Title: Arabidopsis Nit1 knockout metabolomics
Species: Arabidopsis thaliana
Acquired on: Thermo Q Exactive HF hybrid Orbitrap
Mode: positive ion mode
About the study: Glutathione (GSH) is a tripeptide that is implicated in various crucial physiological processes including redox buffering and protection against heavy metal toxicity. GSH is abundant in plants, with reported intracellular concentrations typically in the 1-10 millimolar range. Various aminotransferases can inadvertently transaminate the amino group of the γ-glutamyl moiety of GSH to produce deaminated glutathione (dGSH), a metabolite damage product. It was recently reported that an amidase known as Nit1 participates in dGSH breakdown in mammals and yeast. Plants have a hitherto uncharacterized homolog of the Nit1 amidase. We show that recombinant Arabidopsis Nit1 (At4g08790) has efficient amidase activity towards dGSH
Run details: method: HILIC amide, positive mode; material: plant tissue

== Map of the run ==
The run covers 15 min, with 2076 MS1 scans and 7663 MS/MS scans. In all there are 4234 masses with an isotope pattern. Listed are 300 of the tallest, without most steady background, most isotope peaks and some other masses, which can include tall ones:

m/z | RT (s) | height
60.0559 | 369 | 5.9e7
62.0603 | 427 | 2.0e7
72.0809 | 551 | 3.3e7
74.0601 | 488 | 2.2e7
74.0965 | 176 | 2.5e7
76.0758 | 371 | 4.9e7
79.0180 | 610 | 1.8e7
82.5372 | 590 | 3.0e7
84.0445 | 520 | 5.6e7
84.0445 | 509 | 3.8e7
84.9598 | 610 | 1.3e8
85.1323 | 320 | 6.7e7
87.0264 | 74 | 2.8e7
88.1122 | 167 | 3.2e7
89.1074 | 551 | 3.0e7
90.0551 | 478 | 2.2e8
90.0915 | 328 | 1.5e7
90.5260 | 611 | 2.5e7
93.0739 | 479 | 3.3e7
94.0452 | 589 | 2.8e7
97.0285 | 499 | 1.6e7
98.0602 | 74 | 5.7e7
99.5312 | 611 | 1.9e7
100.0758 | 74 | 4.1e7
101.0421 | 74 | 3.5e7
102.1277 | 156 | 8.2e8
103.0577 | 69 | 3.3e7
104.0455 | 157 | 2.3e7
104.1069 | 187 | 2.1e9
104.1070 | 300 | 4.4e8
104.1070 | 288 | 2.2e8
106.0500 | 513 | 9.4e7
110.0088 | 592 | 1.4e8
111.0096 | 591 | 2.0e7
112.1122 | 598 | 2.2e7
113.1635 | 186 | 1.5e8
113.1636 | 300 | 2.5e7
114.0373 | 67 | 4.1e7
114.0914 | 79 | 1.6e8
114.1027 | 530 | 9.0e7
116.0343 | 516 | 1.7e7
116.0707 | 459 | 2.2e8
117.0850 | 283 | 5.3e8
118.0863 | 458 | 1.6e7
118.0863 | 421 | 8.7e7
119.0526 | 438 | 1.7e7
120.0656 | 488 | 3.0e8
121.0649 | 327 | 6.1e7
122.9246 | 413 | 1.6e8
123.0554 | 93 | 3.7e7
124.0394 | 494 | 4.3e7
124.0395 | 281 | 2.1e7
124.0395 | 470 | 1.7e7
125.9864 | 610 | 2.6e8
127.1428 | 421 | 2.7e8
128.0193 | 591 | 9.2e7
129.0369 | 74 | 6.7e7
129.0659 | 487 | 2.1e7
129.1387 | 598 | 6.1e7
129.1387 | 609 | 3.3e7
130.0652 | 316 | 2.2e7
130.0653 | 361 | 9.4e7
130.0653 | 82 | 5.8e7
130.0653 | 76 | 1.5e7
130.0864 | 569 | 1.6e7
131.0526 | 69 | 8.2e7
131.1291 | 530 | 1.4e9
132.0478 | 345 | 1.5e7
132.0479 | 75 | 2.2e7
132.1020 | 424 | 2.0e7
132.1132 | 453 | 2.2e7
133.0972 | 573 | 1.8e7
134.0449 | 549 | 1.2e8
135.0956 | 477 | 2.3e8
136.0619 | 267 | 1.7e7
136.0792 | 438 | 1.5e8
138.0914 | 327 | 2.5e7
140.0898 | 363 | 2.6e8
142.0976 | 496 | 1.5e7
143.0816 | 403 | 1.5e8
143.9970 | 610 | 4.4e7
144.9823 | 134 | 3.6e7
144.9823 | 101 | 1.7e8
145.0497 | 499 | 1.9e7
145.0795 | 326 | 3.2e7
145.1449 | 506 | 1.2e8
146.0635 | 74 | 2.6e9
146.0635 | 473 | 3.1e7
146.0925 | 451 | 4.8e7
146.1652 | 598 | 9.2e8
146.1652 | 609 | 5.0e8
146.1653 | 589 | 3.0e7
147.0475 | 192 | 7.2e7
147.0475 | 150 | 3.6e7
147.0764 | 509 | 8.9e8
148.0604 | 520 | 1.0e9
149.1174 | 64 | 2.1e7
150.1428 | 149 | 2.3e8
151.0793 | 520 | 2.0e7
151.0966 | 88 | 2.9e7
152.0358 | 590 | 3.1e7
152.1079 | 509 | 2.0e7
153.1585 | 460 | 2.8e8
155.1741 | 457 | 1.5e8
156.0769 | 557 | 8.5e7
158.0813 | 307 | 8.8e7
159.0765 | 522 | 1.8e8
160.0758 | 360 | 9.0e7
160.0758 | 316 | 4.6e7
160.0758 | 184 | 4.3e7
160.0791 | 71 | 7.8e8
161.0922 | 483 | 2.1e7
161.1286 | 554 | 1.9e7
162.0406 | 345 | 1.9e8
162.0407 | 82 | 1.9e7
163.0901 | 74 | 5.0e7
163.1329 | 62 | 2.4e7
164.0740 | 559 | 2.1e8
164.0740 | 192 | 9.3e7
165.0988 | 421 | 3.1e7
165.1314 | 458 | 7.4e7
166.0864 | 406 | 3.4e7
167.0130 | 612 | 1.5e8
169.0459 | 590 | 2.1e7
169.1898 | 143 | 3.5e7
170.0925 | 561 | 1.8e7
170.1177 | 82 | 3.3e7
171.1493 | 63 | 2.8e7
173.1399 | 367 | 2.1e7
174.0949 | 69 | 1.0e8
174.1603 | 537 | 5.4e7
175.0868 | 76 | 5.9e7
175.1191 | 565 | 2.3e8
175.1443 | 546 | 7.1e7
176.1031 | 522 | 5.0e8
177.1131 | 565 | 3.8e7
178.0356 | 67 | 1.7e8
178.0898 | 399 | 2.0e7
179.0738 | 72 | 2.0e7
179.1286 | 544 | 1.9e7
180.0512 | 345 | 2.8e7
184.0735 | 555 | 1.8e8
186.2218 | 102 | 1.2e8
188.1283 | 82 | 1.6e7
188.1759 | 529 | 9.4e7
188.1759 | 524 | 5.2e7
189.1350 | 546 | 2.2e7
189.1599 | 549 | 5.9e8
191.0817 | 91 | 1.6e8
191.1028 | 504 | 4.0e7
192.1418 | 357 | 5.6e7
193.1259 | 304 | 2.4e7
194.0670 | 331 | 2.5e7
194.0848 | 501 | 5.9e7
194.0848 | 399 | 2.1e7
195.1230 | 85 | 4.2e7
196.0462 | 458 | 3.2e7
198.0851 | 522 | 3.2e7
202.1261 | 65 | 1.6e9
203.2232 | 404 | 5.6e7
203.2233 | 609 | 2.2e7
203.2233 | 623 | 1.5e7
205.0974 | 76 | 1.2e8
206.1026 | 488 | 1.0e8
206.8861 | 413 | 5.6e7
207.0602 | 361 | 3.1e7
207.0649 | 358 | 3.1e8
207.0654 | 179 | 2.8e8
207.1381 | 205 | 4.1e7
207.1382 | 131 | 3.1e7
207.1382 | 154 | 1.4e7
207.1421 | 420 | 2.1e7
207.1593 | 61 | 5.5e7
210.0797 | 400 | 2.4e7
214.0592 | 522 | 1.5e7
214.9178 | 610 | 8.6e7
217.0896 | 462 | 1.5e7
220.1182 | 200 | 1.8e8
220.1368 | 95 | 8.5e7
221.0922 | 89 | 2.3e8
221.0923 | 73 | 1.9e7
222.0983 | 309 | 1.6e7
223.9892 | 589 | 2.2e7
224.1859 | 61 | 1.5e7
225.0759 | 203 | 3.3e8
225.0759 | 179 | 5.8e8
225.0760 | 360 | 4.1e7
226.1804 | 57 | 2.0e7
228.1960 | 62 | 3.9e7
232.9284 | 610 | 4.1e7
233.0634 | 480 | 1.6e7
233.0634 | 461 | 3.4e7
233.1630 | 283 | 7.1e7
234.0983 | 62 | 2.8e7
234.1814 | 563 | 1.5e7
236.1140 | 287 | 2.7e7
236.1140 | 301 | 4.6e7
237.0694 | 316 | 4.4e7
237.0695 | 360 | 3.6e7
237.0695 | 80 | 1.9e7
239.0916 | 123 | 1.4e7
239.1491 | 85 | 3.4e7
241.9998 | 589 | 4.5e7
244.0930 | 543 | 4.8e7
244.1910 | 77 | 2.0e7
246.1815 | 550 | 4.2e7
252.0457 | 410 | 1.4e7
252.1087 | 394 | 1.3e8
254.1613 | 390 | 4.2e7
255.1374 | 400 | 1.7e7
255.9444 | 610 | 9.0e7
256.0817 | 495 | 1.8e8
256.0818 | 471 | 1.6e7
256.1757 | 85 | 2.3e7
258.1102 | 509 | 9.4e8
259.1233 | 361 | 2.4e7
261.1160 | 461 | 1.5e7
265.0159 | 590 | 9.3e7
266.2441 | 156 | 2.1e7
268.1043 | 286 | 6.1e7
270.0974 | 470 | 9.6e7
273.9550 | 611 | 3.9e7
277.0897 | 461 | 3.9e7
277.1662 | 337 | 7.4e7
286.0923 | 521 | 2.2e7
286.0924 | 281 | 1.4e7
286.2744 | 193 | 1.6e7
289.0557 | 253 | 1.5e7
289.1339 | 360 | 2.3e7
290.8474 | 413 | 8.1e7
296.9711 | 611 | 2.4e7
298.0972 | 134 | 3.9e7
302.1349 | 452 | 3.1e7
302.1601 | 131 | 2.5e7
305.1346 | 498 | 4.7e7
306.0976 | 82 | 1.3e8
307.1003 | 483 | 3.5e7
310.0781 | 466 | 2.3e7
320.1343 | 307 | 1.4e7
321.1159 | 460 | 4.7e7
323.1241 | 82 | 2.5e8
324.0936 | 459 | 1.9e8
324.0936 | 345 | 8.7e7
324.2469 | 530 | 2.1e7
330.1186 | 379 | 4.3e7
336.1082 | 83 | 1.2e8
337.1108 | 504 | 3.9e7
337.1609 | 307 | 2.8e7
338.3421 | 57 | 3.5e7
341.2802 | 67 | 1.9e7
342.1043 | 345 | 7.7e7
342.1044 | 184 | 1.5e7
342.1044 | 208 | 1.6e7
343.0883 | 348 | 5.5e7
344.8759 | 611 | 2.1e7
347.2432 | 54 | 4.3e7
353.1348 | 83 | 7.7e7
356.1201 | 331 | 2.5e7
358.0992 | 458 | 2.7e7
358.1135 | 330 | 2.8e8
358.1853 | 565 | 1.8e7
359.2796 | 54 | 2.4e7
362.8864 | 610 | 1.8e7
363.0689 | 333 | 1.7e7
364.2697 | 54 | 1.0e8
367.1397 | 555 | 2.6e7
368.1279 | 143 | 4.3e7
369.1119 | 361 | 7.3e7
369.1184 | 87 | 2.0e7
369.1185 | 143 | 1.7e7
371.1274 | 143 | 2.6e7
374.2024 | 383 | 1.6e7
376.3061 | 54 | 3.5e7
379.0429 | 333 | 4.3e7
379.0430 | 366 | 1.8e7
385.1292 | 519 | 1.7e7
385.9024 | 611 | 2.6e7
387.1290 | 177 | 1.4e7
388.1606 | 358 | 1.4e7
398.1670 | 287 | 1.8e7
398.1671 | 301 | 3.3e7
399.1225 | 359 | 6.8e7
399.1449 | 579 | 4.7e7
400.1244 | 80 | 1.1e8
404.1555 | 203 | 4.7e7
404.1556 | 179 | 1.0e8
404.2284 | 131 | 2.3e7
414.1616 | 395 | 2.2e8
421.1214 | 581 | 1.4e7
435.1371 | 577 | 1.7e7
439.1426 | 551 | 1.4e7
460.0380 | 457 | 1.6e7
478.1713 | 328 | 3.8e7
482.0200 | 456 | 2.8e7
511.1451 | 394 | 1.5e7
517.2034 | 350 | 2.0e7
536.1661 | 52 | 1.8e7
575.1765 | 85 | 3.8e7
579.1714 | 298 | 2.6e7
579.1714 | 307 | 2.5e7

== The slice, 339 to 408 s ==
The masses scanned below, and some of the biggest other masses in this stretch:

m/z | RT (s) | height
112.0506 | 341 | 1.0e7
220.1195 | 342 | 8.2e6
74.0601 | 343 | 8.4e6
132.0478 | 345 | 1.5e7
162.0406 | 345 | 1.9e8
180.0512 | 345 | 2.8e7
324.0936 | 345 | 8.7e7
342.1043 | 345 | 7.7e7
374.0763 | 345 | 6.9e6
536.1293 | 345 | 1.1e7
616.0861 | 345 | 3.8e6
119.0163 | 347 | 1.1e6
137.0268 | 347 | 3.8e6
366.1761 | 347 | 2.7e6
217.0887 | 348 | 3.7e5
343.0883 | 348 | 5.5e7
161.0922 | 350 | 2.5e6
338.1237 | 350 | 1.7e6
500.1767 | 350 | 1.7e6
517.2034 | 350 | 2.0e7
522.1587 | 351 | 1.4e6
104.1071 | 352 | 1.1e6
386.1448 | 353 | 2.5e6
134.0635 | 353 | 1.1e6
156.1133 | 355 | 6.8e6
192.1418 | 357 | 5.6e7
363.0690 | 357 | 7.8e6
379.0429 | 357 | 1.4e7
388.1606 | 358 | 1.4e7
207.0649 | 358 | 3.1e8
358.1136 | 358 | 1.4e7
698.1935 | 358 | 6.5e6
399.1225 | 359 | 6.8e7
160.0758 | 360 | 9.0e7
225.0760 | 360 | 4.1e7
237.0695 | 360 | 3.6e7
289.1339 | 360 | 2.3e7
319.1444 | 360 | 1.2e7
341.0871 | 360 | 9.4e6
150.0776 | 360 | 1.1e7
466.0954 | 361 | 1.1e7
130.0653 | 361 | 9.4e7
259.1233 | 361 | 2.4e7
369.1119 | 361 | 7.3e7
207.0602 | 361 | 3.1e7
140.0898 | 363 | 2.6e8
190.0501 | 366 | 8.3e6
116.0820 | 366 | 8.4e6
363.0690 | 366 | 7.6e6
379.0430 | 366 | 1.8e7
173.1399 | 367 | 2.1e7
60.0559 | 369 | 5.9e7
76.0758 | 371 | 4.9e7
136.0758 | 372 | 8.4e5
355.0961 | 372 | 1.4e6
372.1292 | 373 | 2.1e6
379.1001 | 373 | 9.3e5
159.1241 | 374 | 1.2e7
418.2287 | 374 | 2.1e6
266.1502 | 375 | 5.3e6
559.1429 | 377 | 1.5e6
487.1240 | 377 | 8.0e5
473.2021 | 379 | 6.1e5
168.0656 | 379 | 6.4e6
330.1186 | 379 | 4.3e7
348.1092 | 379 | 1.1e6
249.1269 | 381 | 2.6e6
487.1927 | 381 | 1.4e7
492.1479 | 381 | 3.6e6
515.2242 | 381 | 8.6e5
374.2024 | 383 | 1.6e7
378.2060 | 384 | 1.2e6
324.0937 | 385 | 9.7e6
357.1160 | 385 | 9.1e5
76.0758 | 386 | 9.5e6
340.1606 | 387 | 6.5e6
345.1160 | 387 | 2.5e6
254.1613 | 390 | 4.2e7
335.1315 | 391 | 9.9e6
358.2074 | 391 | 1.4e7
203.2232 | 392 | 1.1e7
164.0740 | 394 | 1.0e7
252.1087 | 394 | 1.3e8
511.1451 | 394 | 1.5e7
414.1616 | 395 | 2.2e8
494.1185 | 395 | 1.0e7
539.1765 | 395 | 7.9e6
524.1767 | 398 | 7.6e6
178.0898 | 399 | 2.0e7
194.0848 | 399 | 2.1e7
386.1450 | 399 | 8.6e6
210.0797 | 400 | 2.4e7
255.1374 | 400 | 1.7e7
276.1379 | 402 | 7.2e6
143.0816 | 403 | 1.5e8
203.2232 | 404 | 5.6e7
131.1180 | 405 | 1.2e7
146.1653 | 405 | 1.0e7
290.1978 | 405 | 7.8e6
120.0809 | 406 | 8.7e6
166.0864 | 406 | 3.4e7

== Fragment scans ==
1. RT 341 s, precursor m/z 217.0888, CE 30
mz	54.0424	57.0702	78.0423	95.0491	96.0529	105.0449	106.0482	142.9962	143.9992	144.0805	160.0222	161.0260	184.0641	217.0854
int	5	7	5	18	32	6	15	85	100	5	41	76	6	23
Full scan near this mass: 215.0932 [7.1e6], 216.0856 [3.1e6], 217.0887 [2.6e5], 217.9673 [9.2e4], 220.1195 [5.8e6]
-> Likely magnesium adduct ion: MgC4H16N3O4Na+.

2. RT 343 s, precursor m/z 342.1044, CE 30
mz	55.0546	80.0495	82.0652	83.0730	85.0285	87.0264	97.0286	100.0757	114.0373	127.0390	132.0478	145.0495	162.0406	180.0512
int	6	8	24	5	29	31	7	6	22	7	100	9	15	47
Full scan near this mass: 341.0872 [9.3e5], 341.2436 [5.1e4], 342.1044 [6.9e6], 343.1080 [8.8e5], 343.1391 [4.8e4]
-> Tentatively 4-(methylthio)butyldesulfoglucosinolate, CSCCCCC(=NO)SC1OC(CO)C(O)C(O)C1O (C12H23NO6S2, [M+H]+). Class: Organooxygen compounds.
Peak formulas, by exact mass: 180.0512 C6H14NOS2+; 162.0406 C6H12NS2+; 145.0495 C6H9O4+; 132.0478 C5H10NOS+; 127.0390 C6H7O3+; 114.0373 C5H8NS+; 100.0757 C5H10NO+; 97.0286 C5H5O2+; 87.0264 C4H7S+; 85.0285 C4H5O2+; 82.0652 C5H8N+; 80.0495 C5H6N+; 55.0546 C4H7+
Chance of each structure for C12H23NO6S2 [M+H]+: 4-(methylthio)butyldesulfoglucosinolate, CSCCCCC(=NO)SC1OC(CO)C(O)C(O)C1O (0.67); something else (0.33)

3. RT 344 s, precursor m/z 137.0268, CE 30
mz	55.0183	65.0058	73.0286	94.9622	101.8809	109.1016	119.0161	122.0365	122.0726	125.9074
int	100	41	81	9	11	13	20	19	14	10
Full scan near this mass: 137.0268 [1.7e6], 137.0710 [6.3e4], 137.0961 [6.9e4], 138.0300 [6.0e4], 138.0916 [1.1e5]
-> Likely 3-methylsulfinylpropanoic acid, C[S+]([O-])CCC(=O)O (C4H8O3S, [M+H]+).
Peak formulas, by exact mass: 119.0161 C4H7O2S+ loss of H2O; 73.0286 C3H5O2+ loss of CH4OS; 65.0058 CH5OS+ loss of C3H4O2; 55.0183 C3H3O+
Chance of each structure for C4H8O3S [M+H]+: 3-methylsulfinylpropanoic acid, C[S+]([O-])CCC(=O)O (0.71); something else (0.29)

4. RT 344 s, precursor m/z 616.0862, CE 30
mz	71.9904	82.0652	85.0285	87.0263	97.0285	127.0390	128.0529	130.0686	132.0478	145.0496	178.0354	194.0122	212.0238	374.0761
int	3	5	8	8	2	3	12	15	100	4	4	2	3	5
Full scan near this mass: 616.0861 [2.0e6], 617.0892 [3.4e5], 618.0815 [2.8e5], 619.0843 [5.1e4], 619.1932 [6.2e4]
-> Fragments with one fitting formula: 85.0285 C4H5O2+, 82.0652 C5H8N+. No confident formula. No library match.

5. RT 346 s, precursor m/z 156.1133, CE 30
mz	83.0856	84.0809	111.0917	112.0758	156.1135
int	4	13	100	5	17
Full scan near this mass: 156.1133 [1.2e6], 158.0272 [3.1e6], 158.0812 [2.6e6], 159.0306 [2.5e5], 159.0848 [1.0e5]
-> Likely formula C7H13N3O ([M+H]+, ion C7H14N3O+).
Peak formulas, by exact mass: 156.1135 precursor; 112.0758 C6H10NO+ loss of CH4N2; 111.0917 C6H11N2+ loss of CH3NO; 84.0809 C5H10N+ loss of C2H4N2O

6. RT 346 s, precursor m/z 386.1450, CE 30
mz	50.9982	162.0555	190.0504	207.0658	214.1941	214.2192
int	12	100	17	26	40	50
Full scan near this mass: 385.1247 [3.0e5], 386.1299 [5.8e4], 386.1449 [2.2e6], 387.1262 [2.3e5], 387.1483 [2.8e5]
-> Tentative composition C17H24NO9+. A better scan would help confirm this.
Peak formulas, by exact mass: 207.0658 C11H11O4+; 190.0504 C10H8NO3+; 162.0555 C9H8NO2+

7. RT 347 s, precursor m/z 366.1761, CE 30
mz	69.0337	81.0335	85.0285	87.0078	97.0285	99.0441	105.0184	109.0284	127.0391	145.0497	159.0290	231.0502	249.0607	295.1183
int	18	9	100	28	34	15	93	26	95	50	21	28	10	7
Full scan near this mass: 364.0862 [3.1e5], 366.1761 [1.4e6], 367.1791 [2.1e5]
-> Likely formula C15H24O9 ([M+NH4]+, ion C15H28NO9+).
Peak formulas, by exact mass: 295.1183 C15H19O6+; 249.0607 C9H13O8+; 159.0290 C6H7O5+; 145.0497 C6H9O4+; 127.0391 C6H7O3+; 109.0284 C6H5O2+; 105.0184 C3H5O4+; 99.0441 C5H7O2+; 97.0285 C5H5O2+; 87.0078 C3H3O3+; 85.0285 C4H5O2+; 81.0335 C5H5O+; 69.0337 C4H5O+
Chance of each structure for C15H24O9 [M+NH4]+: CCC=CCCOC1OC(COC(=O)CC(=O)O)C(O)C(O)C1O (0.43); something else (0.57)

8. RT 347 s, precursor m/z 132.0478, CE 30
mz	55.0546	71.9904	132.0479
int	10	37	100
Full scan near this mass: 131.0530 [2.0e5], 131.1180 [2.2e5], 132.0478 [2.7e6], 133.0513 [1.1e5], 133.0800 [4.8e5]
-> Appears at about the same time as scan 2, which has this ion among its fragments, so it may be a piece formed before the scan. From this scan alone: Likely formula C5H9NOS ([M+H]+, ion C5H10NOS+).
Peak formulas, by exact mass: 132.0479 precursor; 71.9904 C2H2NS+ loss of C3H8O; 55.0546 C4H7+ loss of CH3NOS
Chance of each structure for C5H9NOS [M+H]+: 4-isothiocyanatobutan-1-ol, OCCCCN=C=S (0.12); 3-isothiocyanato-2-methylpropan-1-ol, CC(CO)CN=C=S (in silico) (0.06); 4-isothiocyanatobutan-2-ol, CC(O)CCN=C=S (in silico) (0.06); something else (0.76)

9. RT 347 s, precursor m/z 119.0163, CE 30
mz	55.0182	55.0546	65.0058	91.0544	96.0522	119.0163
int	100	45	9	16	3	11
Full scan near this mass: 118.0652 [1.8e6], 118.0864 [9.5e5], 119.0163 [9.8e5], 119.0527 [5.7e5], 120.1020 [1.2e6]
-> Comes out with scan 3, whose fragments include this mass, so it may be a piece formed before the scan. Going by this scan only: Composition C4H7O2S+; not identified further.
Peak formulas, by exact mass: 119.0163 precursor; 65.0058 CH5OS+ loss of C3H2O; 55.0546 C4H7+ loss of O2S; 55.0182 C3H3O+ loss of CH4OS
Chance of each structure: 3-methylsulfinylpropanoic acid, C[S+]([O-])CCC(=O)O as [M+H-H2O]+ (0.22); methylsulfanyl prop-2-enoate, C=CC(=O)OSC as [M+H]+ (0.06); something else (0.72)

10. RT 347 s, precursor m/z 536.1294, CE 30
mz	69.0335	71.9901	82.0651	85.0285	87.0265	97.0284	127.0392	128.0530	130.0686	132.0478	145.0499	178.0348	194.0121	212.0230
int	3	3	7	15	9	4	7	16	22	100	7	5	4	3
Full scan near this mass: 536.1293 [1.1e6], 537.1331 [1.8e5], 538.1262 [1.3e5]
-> Tentative composition C18H34NO11S3+. Class: Organooxygen compounds.
Peak formulas, by exact mass: 145.0499 C6H9O4+; 132.0478 C5H10NOS+; 130.0686 C6H12NS+; 128.0530 C6H10NS+; 127.0392 C6H7O3+; 97.0284 C5H5O2+; 87.0265 C4H7S+; 85.0285 C4H5O2+; 82.0651 C5H8N+

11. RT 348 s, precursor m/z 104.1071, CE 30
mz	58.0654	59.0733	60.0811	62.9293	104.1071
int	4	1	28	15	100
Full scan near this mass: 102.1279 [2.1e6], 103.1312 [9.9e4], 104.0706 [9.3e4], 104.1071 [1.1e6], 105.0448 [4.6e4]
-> Likely Choline, C[N+](C)(C)CCO or a close isomer (C5H14NO, [M]+).
Peak formulas, by exact mass: 104.1071 precursor; 60.0811 C3H10N+ loss of C2H4O; 58.0654 C3H8N+ loss of C2H6O
Chance of each structure for C5H14NO [M]+: Choline, C[N+](C)(C)CCO (0.46); something else (0.54)

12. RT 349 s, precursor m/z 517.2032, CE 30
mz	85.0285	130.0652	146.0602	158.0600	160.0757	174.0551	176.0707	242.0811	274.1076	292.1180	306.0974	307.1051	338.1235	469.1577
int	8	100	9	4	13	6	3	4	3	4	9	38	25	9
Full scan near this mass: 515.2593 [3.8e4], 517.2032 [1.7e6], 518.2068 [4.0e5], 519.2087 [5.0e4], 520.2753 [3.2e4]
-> [M+NH4]+ of C22H29NO12; a weak lead is O=C(O)Cc1cn(C2OC(CO)C(O)C(O)C2OC2OC(CO)C(O)C(O)C2O)c2ccccc12 or something close to it.
Peak formulas, by exact mass: 338.1235 C16H20NO7+; 307.1051 C15H17NO6+•; 306.0974 C15H16NO6+; 292.1180 C15H18NO5+; 242.0811 C14H12NO3+; 174.0551 C10H8NO2+; 160.0757 C10H10NO+; 146.0602 C9H8NO+; 130.0652 C9H8N+; 85.0285 C4H5O2+

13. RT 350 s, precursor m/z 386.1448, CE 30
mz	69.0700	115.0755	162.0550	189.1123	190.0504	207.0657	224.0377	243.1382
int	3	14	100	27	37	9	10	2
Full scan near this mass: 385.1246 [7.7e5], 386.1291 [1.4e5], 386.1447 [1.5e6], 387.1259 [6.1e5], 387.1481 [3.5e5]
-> Tentative composition C17H24NO9+.
Peak formulas, by exact mass: 207.0657 C11H11O4+; 190.0504 C10H8NO3+; 189.1123 C9H17O4+; 162.0550 C9H8NO2+; 115.0755 C6H11O2+

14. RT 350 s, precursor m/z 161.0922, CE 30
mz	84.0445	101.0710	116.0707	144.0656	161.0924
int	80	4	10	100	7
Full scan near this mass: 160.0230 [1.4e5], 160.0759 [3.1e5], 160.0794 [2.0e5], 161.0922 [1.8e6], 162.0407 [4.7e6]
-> Composition C6H13N2O3+; not identified further. Class: Carboxylic acids and derivatives.
Peak formulas, by exact mass: 161.0924 precursor; 144.0656 C6H10NO3+ loss of NH3; 116.0707 C5H10NO2+ loss of CH3NO; 101.0710 C4H9N2O+ loss of C2H4O2; 84.0445 C4H6NO+ loss of C2H7NO2

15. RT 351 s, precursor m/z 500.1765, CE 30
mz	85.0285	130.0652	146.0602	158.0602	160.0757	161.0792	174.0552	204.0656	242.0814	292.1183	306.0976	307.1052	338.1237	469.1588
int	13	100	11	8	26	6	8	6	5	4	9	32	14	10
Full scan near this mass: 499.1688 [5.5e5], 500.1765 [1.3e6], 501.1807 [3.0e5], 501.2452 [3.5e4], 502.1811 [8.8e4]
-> Elutes with scan 12, and together they fit one molecule, C22H29NO12, as [M+NH4]+ there and [M+H]+ here. The ion is then C22H30NO12+.
Peak formulas, by exact mass: 469.1588 C21H27NO11+•; 338.1237 C16H20NO7+; 307.1052 C15H17NO6+•; 306.0976 C15H16NO6+; 292.1183 C15H18NO5+; 242.0814 C14H12NO3+; 204.0656 C11H10NO3+; 174.0552 C10H8NO2+; 160.0757 C10H10NO+; 158.0602 C10H8NO+; 146.0602 C9H8NO+; 130.0652 C9H8N+; 85.0285 C4H5O2+

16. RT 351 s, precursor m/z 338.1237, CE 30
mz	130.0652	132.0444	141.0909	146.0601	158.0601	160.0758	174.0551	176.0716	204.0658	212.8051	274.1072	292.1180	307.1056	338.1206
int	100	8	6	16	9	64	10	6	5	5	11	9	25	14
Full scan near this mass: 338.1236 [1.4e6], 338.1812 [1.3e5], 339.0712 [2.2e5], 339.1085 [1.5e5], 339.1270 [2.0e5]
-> Comes out with scan 12, which has this ion among its fragments, so it may be a piece broken off in the ion source. Without that clue: Composition C16H20NO7+; not identified further. Class: Indoles and derivatives.
Peak formulas, by exact mass: 338.1206 precursor; 307.1056 C15H17NO6+•; 292.1180 C15H18NO5+ loss of CH2O2; 274.1072 C15H16NO4+ loss of CH2O2 + H2O; 204.0658 C11H10NO3+; 176.0716 C10H10NO2+; 174.0551 C10H8NO2+; 160.0758 C10H10NO+; 158.0601 C10H8NO+; 146.0601 C9H8NO+; 141.0909 C8H13O2+; 132.0444 C8H6NO+; 130.0652 C9H8N+

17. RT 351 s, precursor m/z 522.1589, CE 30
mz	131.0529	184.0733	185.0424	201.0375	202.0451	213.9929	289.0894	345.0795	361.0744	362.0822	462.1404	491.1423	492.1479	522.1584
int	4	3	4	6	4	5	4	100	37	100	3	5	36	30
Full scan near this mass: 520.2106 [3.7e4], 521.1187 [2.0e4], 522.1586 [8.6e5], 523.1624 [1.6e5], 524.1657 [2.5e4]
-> Elutes with scan 12, and together they fit one molecule, C22H29NO12, as [M+NH4]+ there and [M+Na]+ here. That would make the ion C22H29NNaO12+.
Peak formulas, by exact mass: 522.1584 precursor; 492.1479 C21H27NNaO11+ loss of CH2O; 361.0744 C12H18NaO11+; 345.0795 C12H18NaO10+; 201.0375 C6H10NaO6+; 185.0424 C6H10NaO5+
Chance of each structure for C22H29NO12 [M+Na]+: COn1cc(CC2(O)C(=O)OC(C(CO)OC3OC(CO)C(O)C(O)C3O)C2O)c2ccccc21 (0.44); COn1cc(CC2(O)C(=O)OC(C(O)COC3OC(CO)C(O)C(O)C3O)C2O)c2ccccc21 (in silico) (0.04); something else (0.52)

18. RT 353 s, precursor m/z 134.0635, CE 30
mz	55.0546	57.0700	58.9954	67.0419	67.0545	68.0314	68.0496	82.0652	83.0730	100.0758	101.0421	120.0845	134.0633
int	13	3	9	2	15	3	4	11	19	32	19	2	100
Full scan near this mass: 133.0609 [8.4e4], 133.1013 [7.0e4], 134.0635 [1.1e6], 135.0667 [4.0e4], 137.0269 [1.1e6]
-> Composition C5H12NOS+; not identified further.
Peak formulas, by exact mass: 134.0633 precursor; 100.0758 C5H10NO+ loss of H2S; 82.0652 C5H8N+; 68.0496 C4H6N+; 67.0545 C5H7+; 58.9954 C2H3S+ loss of C3H9NO; 57.0700 C4H9+ loss of CH3NOS; 55.0546 C4H7+ loss of CH5NOS

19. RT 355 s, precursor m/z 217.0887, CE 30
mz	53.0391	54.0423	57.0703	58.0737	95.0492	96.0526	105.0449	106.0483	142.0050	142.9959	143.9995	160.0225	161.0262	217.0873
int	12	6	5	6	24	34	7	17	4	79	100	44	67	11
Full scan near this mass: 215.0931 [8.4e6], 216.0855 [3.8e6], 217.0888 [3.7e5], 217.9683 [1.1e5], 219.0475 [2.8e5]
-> Likely magnesium adduct ion: MgC4H16N3O4Na+.

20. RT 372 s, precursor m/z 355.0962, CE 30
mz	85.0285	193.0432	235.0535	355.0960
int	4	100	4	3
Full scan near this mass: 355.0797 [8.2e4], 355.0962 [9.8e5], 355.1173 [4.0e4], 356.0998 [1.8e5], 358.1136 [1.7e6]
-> Likely formula C15H18N2O6S ([M+H]+, ion C15H19N2O6S+).
Peak formulas, by exact mass: 355.0960 precursor; 193.0432 C9H9N2OS+

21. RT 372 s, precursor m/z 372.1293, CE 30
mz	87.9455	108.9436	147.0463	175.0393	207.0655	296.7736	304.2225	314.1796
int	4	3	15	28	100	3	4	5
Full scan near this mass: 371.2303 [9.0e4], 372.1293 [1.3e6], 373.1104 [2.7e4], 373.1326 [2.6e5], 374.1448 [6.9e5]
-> Composition C16H22NO9+; not identified further.
Peak formulas, by exact mass: 207.0655 C11H11O4+; 175.0393 C10H7O3+

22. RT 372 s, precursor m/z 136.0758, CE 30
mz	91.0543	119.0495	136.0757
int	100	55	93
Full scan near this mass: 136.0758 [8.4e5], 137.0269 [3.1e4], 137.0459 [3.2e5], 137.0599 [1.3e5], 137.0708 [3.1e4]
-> Composition C8H10NO+; not identified further.
Peak formulas, by exact mass: 136.0757 precursor; 119.0495 C8H7O+ loss of NH3; 91.0543 C7H7+ loss of CH3NO

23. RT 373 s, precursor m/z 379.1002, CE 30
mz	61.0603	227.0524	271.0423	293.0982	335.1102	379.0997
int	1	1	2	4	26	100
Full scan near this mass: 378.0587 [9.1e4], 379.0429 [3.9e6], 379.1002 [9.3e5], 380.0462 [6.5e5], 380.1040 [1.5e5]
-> Composition C16H20NaO9+; not identified further.
Peak formulas, by exact mass: 379.0997 precursor; 335.1102 C15H20NaO7+ loss of CO2; 271.0423 C9H12NaO8+; 227.0524 C8H12NaO6+
Chance of each structure for C16H20O9 [M+Na]+: Cc1ccc(OC2OC(COC(=O)CC(=O)O)C(O)C(O)C2O)cc1 (in silico) (0.05); O=C(O)CC(=O)OCC1OC(OCc2ccccc2)C(O)C(O)C1O (0.05); something else (0.90)

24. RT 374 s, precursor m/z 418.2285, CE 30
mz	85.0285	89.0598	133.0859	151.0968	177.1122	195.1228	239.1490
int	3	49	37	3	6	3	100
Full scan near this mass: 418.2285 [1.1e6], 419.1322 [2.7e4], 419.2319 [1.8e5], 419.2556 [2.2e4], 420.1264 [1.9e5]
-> Likely formula C16H32O11 ([M+NH4]+, ion C16H36NO11+).
Peak formulas, by exact mass: 239.1490 C10H23O6+; 177.1122 C8H17O4+; 133.0859 C6H13O3+; 89.0598 C4H9O2+
Chance of each structure for C16H32O11 [M+NH4]+: OCCOCCOCCOCCOCCOC1OC(CO)C(O)C(O)C1O (in silico) (0.20); something else (0.80)

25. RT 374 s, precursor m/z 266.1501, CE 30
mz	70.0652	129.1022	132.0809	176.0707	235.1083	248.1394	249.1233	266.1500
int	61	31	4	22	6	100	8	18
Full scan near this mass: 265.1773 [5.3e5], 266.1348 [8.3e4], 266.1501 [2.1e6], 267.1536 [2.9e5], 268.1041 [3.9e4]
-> Composition C13H20N3O3+; not identified further.
Peak formulas, by exact mass: 266.1500 precursor; 249.1233 C13H17N2O3+ loss of NH3; 248.1394 C13H18N3O2+ loss of H2O; 235.1083 C12H15N2O3+ loss of CH5N; 176.0707 C10H10NO2+ loss of C3H10N2O; 129.1022 C6H13N2O+; 70.0652 C4H8N+

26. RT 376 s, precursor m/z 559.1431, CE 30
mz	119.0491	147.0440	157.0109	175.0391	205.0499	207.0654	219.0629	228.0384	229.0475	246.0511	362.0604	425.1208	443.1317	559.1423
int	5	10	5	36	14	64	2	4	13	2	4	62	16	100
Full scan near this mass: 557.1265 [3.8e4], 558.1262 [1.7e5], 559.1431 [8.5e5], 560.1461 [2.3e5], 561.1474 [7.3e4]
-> Likely formula C25H28O13 ([M+Na]+, ion C25H28NaO13+).
Peak formulas, by exact mass: 559.1423 precursor; 443.1317 C21H24NaO9+; 425.1208 C21H22NaO8+; 229.0475 C11H10NaO4+; 207.0654 C11H11O4+; 205.0499 C11H9O4+; 175.0391 C10H7O3+; 157.0109 C4H6NaO5+; 147.0440 C9H7O2+; 119.0491 C8H7O+

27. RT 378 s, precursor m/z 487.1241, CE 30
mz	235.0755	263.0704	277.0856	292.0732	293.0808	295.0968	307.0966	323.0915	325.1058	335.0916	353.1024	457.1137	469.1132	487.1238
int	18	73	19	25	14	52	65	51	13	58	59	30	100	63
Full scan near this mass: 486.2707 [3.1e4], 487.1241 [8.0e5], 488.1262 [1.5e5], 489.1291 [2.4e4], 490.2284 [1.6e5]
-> Composition C24H23O11+; not identified further.
Peak formulas, by exact mass: 487.1238 precursor; 469.1132 C24H21O10+ loss of H2O; 457.1137 C23H21O10+ loss of CH2O; 353.1024 C20H17O6+; 335.0916 C20H15O5+; 323.0915 C19H15O5+; 307.0966 C19H15O4+; 295.0968 C18H15O4+; 293.0808 C18H13O4+; 292.0732 C18H12O4+•; 277.0856 C18H13O3+; 263.0704 C17H11O3+; 235.0755 C16H11O2+

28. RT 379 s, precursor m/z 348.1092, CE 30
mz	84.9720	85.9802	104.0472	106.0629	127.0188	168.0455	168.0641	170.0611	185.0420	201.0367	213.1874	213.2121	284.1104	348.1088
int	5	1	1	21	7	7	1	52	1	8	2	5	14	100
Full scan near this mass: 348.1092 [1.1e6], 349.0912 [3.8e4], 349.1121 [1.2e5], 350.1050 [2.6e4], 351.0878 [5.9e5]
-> Likely formula C12H23NO7S ([M+Na]+, ion C12H23NNaO7S+). Another ion of the same compound would help confirm this.
Peak formulas, by exact mass: 348.1088 precursor; 284.1104 C11H19NNaO6+ loss of CH4OS; 201.0367 C6H10NaO6+; 168.0455 C6H11NNaOS+; 106.0629 C5H9NNa+; 84.9720 CH2NaOS+

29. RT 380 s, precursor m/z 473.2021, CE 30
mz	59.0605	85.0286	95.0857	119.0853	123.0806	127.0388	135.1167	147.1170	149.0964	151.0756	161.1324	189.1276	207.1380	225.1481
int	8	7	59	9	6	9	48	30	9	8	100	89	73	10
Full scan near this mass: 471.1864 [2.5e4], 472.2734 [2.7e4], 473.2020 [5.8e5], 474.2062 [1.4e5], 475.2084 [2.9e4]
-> Likely formula C22H32O11 ([M+H]+, ion C22H33O11+).
Peak formulas, by exact mass: 225.1481 C13H21O3+; 207.1380 C13H19O2+; 189.1276 C13H17O+; 161.1324 C12H17+; 151.0756 C9H11O2+; 149.0964 C10H13O+; 147.1170 C11H15+; 135.1167 C10H15+; 127.0388 C6H7O3+; 123.0806 C8H11O+; 119.0853 C9H11+; 95.0857 C7H11+; 85.0286 C4H5O2+

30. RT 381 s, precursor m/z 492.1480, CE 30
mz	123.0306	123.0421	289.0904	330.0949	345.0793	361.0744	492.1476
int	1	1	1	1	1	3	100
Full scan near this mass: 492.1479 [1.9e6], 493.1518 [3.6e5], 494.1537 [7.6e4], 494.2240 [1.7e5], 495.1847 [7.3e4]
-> Likely formula C21H27NO11 ([M+Na]+, ion C21H27NNaO11+).
Peak formulas, by exact mass: 492.1476 precursor; 361.0744 C12H18NaO11+; 345.0793 C12H18NaO10+; 330.0949 C15H17NNaO6+; 289.0904 C10H18NaO8+; 123.0421 C5H8NaO2+; 123.0306 C6H5NO2+•
Chance of each structure for C21H27NO11 [M+Na]+: O=C1OC(C(CO)OC2OC(CO)C(O)C(O)C2O)C(O)C1(O)Cc1c[nH]c2ccccc12 (0.48); something else (0.52)

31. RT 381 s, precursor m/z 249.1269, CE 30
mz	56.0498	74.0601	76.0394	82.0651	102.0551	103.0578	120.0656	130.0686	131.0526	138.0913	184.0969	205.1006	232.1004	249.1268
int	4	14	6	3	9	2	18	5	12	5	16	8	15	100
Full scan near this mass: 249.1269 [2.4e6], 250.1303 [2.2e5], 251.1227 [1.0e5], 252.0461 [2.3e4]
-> Likely formula C10H20N2O3S ([M+H]+, ion C10H21N2O3S+).
Peak formulas, by exact mass: 249.1268 precursor; 232.1004 C10H18NO3S+ loss of NH3; 205.1006 C8H17N2O2S+ loss of C2H4O; 184.0969 C9H14NO3+; 138.0913 C8H12NO+; 131.0526 C6H11OS+; 130.0686 C6H12NS+; 120.0656 C4H10NO3+; 102.0551 C4H8NO2+; 82.0651 C5H8N+; 76.0394 C2H6NO2+; 74.0601 C3H8NO+; 56.0498 C3H6N+

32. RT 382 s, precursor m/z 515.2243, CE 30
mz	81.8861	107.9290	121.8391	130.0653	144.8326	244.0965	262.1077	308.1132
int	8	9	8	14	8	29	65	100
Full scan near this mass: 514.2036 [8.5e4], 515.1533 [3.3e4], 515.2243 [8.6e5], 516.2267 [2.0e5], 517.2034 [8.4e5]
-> Formula candidates: C23H35N2O11+, score 0.71. Under C23H35N2O11+: peaks explained: 308.1132 C15H18NO6+, 262.1077 C14H16NO4+, 244.0965 C14H14NO3+, 130.0653 C9H8N+. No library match.

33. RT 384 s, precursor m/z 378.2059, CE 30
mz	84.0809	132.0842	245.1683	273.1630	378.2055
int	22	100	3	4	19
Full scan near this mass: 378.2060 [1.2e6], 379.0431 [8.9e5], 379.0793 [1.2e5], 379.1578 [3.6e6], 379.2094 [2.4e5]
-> Likely formula C16H31N3O5S ([M+H]+, ion C16H32N3O5S+).
Peak formulas, by exact mass: 378.2055 precursor; 132.0842 C6H14NS+; 84.0809 C5H10N+

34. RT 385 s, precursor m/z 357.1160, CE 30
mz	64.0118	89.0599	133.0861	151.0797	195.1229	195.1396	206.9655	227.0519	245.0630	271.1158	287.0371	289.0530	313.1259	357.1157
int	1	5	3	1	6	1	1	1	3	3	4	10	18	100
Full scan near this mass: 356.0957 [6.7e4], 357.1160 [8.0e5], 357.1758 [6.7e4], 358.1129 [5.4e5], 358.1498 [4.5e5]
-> Likely formula C14H22O9 ([M+Na]+, ion C14H22NaO9+).
Peak formulas, by exact mass: 357.1157 precursor; 313.1259 C13H22NaO7+ loss of CO2; 289.0530 C9H14NaO9+ loss of C5H8; 287.0371 C9H12NaO9+ loss of C5H10; 271.1158 C11H20NaO6+ loss of C3H2O3; 245.0630 C8H14NaO7+; 227.0519 C8H12NaO6+; 195.1229 C8H19O5+; 133.0861 C6H13O3+; 89.0599 C4H9O2+
Chance of each structure for C14H22O9 [M+Na]+: C=CC(C)(C)OC1OC(COC(=O)CC(=O)O)C(O)C(O)C1O (in silico) (0.07); CC(C)=CCOC1OC(COC(=O)CC(=O)O)C(O)C(O)C1O (in silico) (0.05); something else (0.88)

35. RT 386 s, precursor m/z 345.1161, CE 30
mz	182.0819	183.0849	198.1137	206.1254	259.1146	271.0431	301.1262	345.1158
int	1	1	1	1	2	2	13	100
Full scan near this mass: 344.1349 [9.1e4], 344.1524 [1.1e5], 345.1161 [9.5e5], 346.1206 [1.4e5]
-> Likely formula C13H22O9 ([M+Na]+, ion C13H22NaO9+).
Peak formulas, by exact mass: 345.1158 precursor; 301.1262 C12H22NaO7+ loss of CO2; 271.0431 C9H12NaO8+ loss of C4H10O; 259.1146 C10H20NaO6+ loss of C3H2O3
Chance of each structure for C13H22O9 [M+Na]+: CCCCOC1OC(COC(=O)CC(=O)O)C(O)C(O)C1O (in silico) (0.16); CC(C)COC1OC(COC(=O)CC(=O)O)C(O)C(O)C1O (in silico) (0.04); CCC(C)OC1OC(COC(=O)CC(=O)O)C(O)C(O)C1O (in silico) (0.03); something else (0.77)

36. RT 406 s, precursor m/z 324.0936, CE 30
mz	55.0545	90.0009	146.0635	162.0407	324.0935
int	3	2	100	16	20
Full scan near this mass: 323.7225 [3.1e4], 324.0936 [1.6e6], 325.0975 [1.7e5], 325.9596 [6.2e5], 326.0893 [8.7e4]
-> Composition C12H22NO5S2+; not identified further.
Peak formulas, by exact mass: 324.0935 precursor; 162.0407 C6H12NS2+; 146.0635 C6H12NOS+

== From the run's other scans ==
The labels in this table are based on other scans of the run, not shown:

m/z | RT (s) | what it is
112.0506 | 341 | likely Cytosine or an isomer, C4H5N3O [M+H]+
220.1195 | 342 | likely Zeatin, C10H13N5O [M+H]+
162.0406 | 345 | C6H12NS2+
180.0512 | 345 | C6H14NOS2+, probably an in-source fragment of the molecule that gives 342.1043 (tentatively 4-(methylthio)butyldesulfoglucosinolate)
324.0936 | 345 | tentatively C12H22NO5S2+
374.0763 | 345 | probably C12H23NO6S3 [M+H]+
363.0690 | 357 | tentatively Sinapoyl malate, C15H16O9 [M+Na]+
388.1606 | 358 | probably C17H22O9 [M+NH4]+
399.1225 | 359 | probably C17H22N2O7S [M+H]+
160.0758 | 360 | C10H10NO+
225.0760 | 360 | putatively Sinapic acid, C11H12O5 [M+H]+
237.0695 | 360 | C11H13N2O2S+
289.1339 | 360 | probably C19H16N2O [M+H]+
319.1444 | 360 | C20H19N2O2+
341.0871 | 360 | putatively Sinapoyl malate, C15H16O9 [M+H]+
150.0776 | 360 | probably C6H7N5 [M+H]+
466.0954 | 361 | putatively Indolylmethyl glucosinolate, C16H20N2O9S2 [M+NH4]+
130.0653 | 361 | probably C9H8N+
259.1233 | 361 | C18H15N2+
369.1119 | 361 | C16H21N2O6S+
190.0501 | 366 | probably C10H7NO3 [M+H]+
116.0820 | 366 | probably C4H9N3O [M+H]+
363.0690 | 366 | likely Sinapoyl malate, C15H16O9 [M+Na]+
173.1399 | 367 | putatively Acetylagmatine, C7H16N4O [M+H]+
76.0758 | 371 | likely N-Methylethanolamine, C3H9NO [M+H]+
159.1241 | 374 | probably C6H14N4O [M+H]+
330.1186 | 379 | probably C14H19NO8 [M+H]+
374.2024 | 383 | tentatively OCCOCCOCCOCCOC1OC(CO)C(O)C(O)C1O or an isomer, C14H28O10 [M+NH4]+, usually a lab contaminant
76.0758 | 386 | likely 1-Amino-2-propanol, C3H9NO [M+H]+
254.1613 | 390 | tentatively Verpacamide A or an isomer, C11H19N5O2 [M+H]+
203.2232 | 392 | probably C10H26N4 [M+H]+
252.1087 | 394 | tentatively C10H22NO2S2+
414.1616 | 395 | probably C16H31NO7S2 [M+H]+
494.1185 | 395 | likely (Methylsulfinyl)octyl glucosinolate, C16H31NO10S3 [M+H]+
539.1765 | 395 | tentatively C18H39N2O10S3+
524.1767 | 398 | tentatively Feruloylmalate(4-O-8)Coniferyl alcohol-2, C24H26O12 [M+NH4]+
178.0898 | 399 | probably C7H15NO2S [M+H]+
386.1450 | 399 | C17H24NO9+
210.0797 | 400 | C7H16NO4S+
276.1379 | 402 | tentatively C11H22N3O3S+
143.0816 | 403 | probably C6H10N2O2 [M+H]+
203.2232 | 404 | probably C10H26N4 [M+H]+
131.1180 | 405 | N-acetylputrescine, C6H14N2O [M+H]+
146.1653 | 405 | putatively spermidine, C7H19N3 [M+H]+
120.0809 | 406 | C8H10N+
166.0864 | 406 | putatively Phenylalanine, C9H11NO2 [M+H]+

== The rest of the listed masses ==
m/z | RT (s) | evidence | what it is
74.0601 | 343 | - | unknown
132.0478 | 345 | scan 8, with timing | C5H10NOS+, probably an in-source fragment of the molecule that gives 342.1043 (tentatively 4-(methylthio)butyldesulfoglucosinolate)
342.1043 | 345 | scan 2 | tentatively 4-(methylthio)butyldesulfoglucosinolate, C12H23NO6S2 [M+H]+
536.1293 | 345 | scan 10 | tentatively C18H34NO11S3+
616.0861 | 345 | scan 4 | unknown
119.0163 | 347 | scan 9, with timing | C4H7O2S+, probably an in-source fragment of the molecule that gives 137.0268 (likely 3-methylsulfinylpropanoic acid)
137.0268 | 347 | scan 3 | likely 3-methylsulfinylpropanoic acid, C4H8O3S [M+H]+
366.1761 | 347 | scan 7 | probably C15H24O9 [M+NH4]+
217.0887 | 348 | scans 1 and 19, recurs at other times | probably a magnesium adduct ion (perhaps background, or a peak's tail)
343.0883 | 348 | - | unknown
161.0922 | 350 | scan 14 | C6H13N2O3+
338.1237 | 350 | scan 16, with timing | C16H20NO7+, probably an in-source fragment of the molecule that gives 517.2034 (C22H29NO12)
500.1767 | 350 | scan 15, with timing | probably [M+H]+ of the molecule that gives 517.2034 (C22H29NO12)
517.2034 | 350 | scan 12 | tentatively O=C(O)Cc1cn(C2OC(CO)C(O)C(O)C2OC2OC(CO)C(O)C(O)C2O)c2ccccc12 or an isomer, C22H29NO12 [M+NH4]+
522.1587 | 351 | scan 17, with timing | probably [M+Na]+ of the molecule that gives 517.2034 (C22H29NO12)
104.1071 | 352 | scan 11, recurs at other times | likely Choline or an isomer, C5H14NO [M]+ (perhaps background, or a peak's tail)
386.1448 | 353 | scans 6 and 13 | tentatively C17H24NO9+
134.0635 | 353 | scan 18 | C5H12NOS+
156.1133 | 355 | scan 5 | probably C7H13N3O [M+H]+
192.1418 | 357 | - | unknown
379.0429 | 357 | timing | probably [M+K]+ of the molecule that gives 363.0690 (tentatively Sinapoyl malate)
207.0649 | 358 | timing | probably [M+H-H2O]+ of the molecule that gives 225.0760 (putatively Sinapic acid)
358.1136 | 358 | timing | probably [M+NH4]+ of the molecule that gives 341.0871 (putatively Sinapoyl malate)
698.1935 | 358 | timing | probably [2M+NH4]+ of the molecule that gives 341.0871 (putatively Sinapoyl malate)
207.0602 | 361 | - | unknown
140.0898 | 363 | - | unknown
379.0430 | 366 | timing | probably [M+K]+ of the molecule that gives 363.0690 (likely Sinapoyl malate)
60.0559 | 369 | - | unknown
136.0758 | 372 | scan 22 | C8H10NO+
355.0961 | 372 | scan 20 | probably C15H18N2O6S [M+H]+
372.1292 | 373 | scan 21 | C16H22NO9+
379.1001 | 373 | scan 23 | C16H20NaO9+
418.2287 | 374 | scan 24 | probably C16H32O11 [M+NH4]+
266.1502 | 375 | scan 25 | C13H20N3O3+
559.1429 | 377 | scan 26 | probably C25H28O13 [M+Na]+
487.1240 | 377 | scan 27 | C24H23O11+
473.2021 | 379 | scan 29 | probably C22H32O11 [M+H]+
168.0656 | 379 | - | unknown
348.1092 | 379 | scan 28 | probably C12H23NO7S [M+Na]+
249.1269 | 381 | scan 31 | probably C10H20N2O3S [M+H]+
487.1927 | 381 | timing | probably [M+NH4]+ of the molecule that gives 492.1479 (C21H27NO11)
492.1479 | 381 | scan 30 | probably C21H27NO11 [M+Na]+
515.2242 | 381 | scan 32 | unknown
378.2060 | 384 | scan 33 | probably C16H31N3O5S [M+H]+
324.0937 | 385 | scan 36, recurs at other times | C12H22NO5S2+ (perhaps background, or a peak's tail)
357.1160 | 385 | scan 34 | probably C14H22O9 [M+Na]+
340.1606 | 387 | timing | probably [M+NH4]+ of the molecule that gives 345.1160 (C13H22O9)
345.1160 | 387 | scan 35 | probably C13H22O9 [M+Na]+
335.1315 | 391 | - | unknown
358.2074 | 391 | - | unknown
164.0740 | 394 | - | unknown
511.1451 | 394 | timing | probably [M+NH4]+ of the molecule that gives 494.1185 (likely (Methylsulfinyl)octyl glucosinolate)
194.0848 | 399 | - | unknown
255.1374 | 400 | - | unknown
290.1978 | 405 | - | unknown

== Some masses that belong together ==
- At 345 s, 3 masses probably come from one molecule, tentatively 4-(methylthio)butyldesulfoglucosinolate (C12H23NO6S2): 342.1043 [M+H]+, 132.0478 fragment and 180.0512 fragment.
- At 347 s, 2 masses probably come from one molecule, likely 3-methylsulfinylpropanoic acid (C4H8O3S): 137.0268 [M+H]+ and 119.0163 fragment.
- At 350 s, 4 masses probably come from one molecule, tentatively O=C(O)Cc1cn(C2OC(CO)C(O)C(O)C2OC2OC(CO)C(O)C(O)C2O)c2ccccc12 or an isomer (C22H29NO12): 517.2034 [M+NH4]+, 500.1767 [M+H]+, 522.1587 [M+Na]+ and 338.1237 fragment.
- At 357 s, 2 masses probably come from one molecule, tentatively Sinapoyl malate (C15H16O9): 363.0690 [M+Na]+ and 379.0429 [M+K]+.
- At 360 s, 2 masses probably come from one molecule, putatively Sinapic acid (C11H12O5): 225.0760 [M+H]+ and 207.0649 [M+H-H2O]+.
- At 360 s, 3 masses probably come from one molecule, putatively Sinapoyl malate (C15H16O9): 341.0871 [M+H]+, 358.1136 [M+NH4]+ and 698.1935 [2M+NH4]+.
- At 366 s, 2 masses probably come from one molecule, likely Sinapoyl malate (C15H16O9): 363.0690 [M+Na]+ and 379.0430 [M+K]+.
- At 381 s, 2 masses probably come from one molecule, C21H27NO11: 492.1479 [M+Na]+ and 487.1927 [M+NH4]+.
- At 387 s, 2 masses probably come from one molecule, C13H22O9: 345.1160 [M+Na]+ and 340.1606 [M+NH4]+.
- At 395 s, 2 masses probably come from one molecule, likely (Methylsulfinyl)octyl glucosinolate (C16H31NO10S3): 494.1185 [M+H]+ and 511.1451 [M+NH4]+.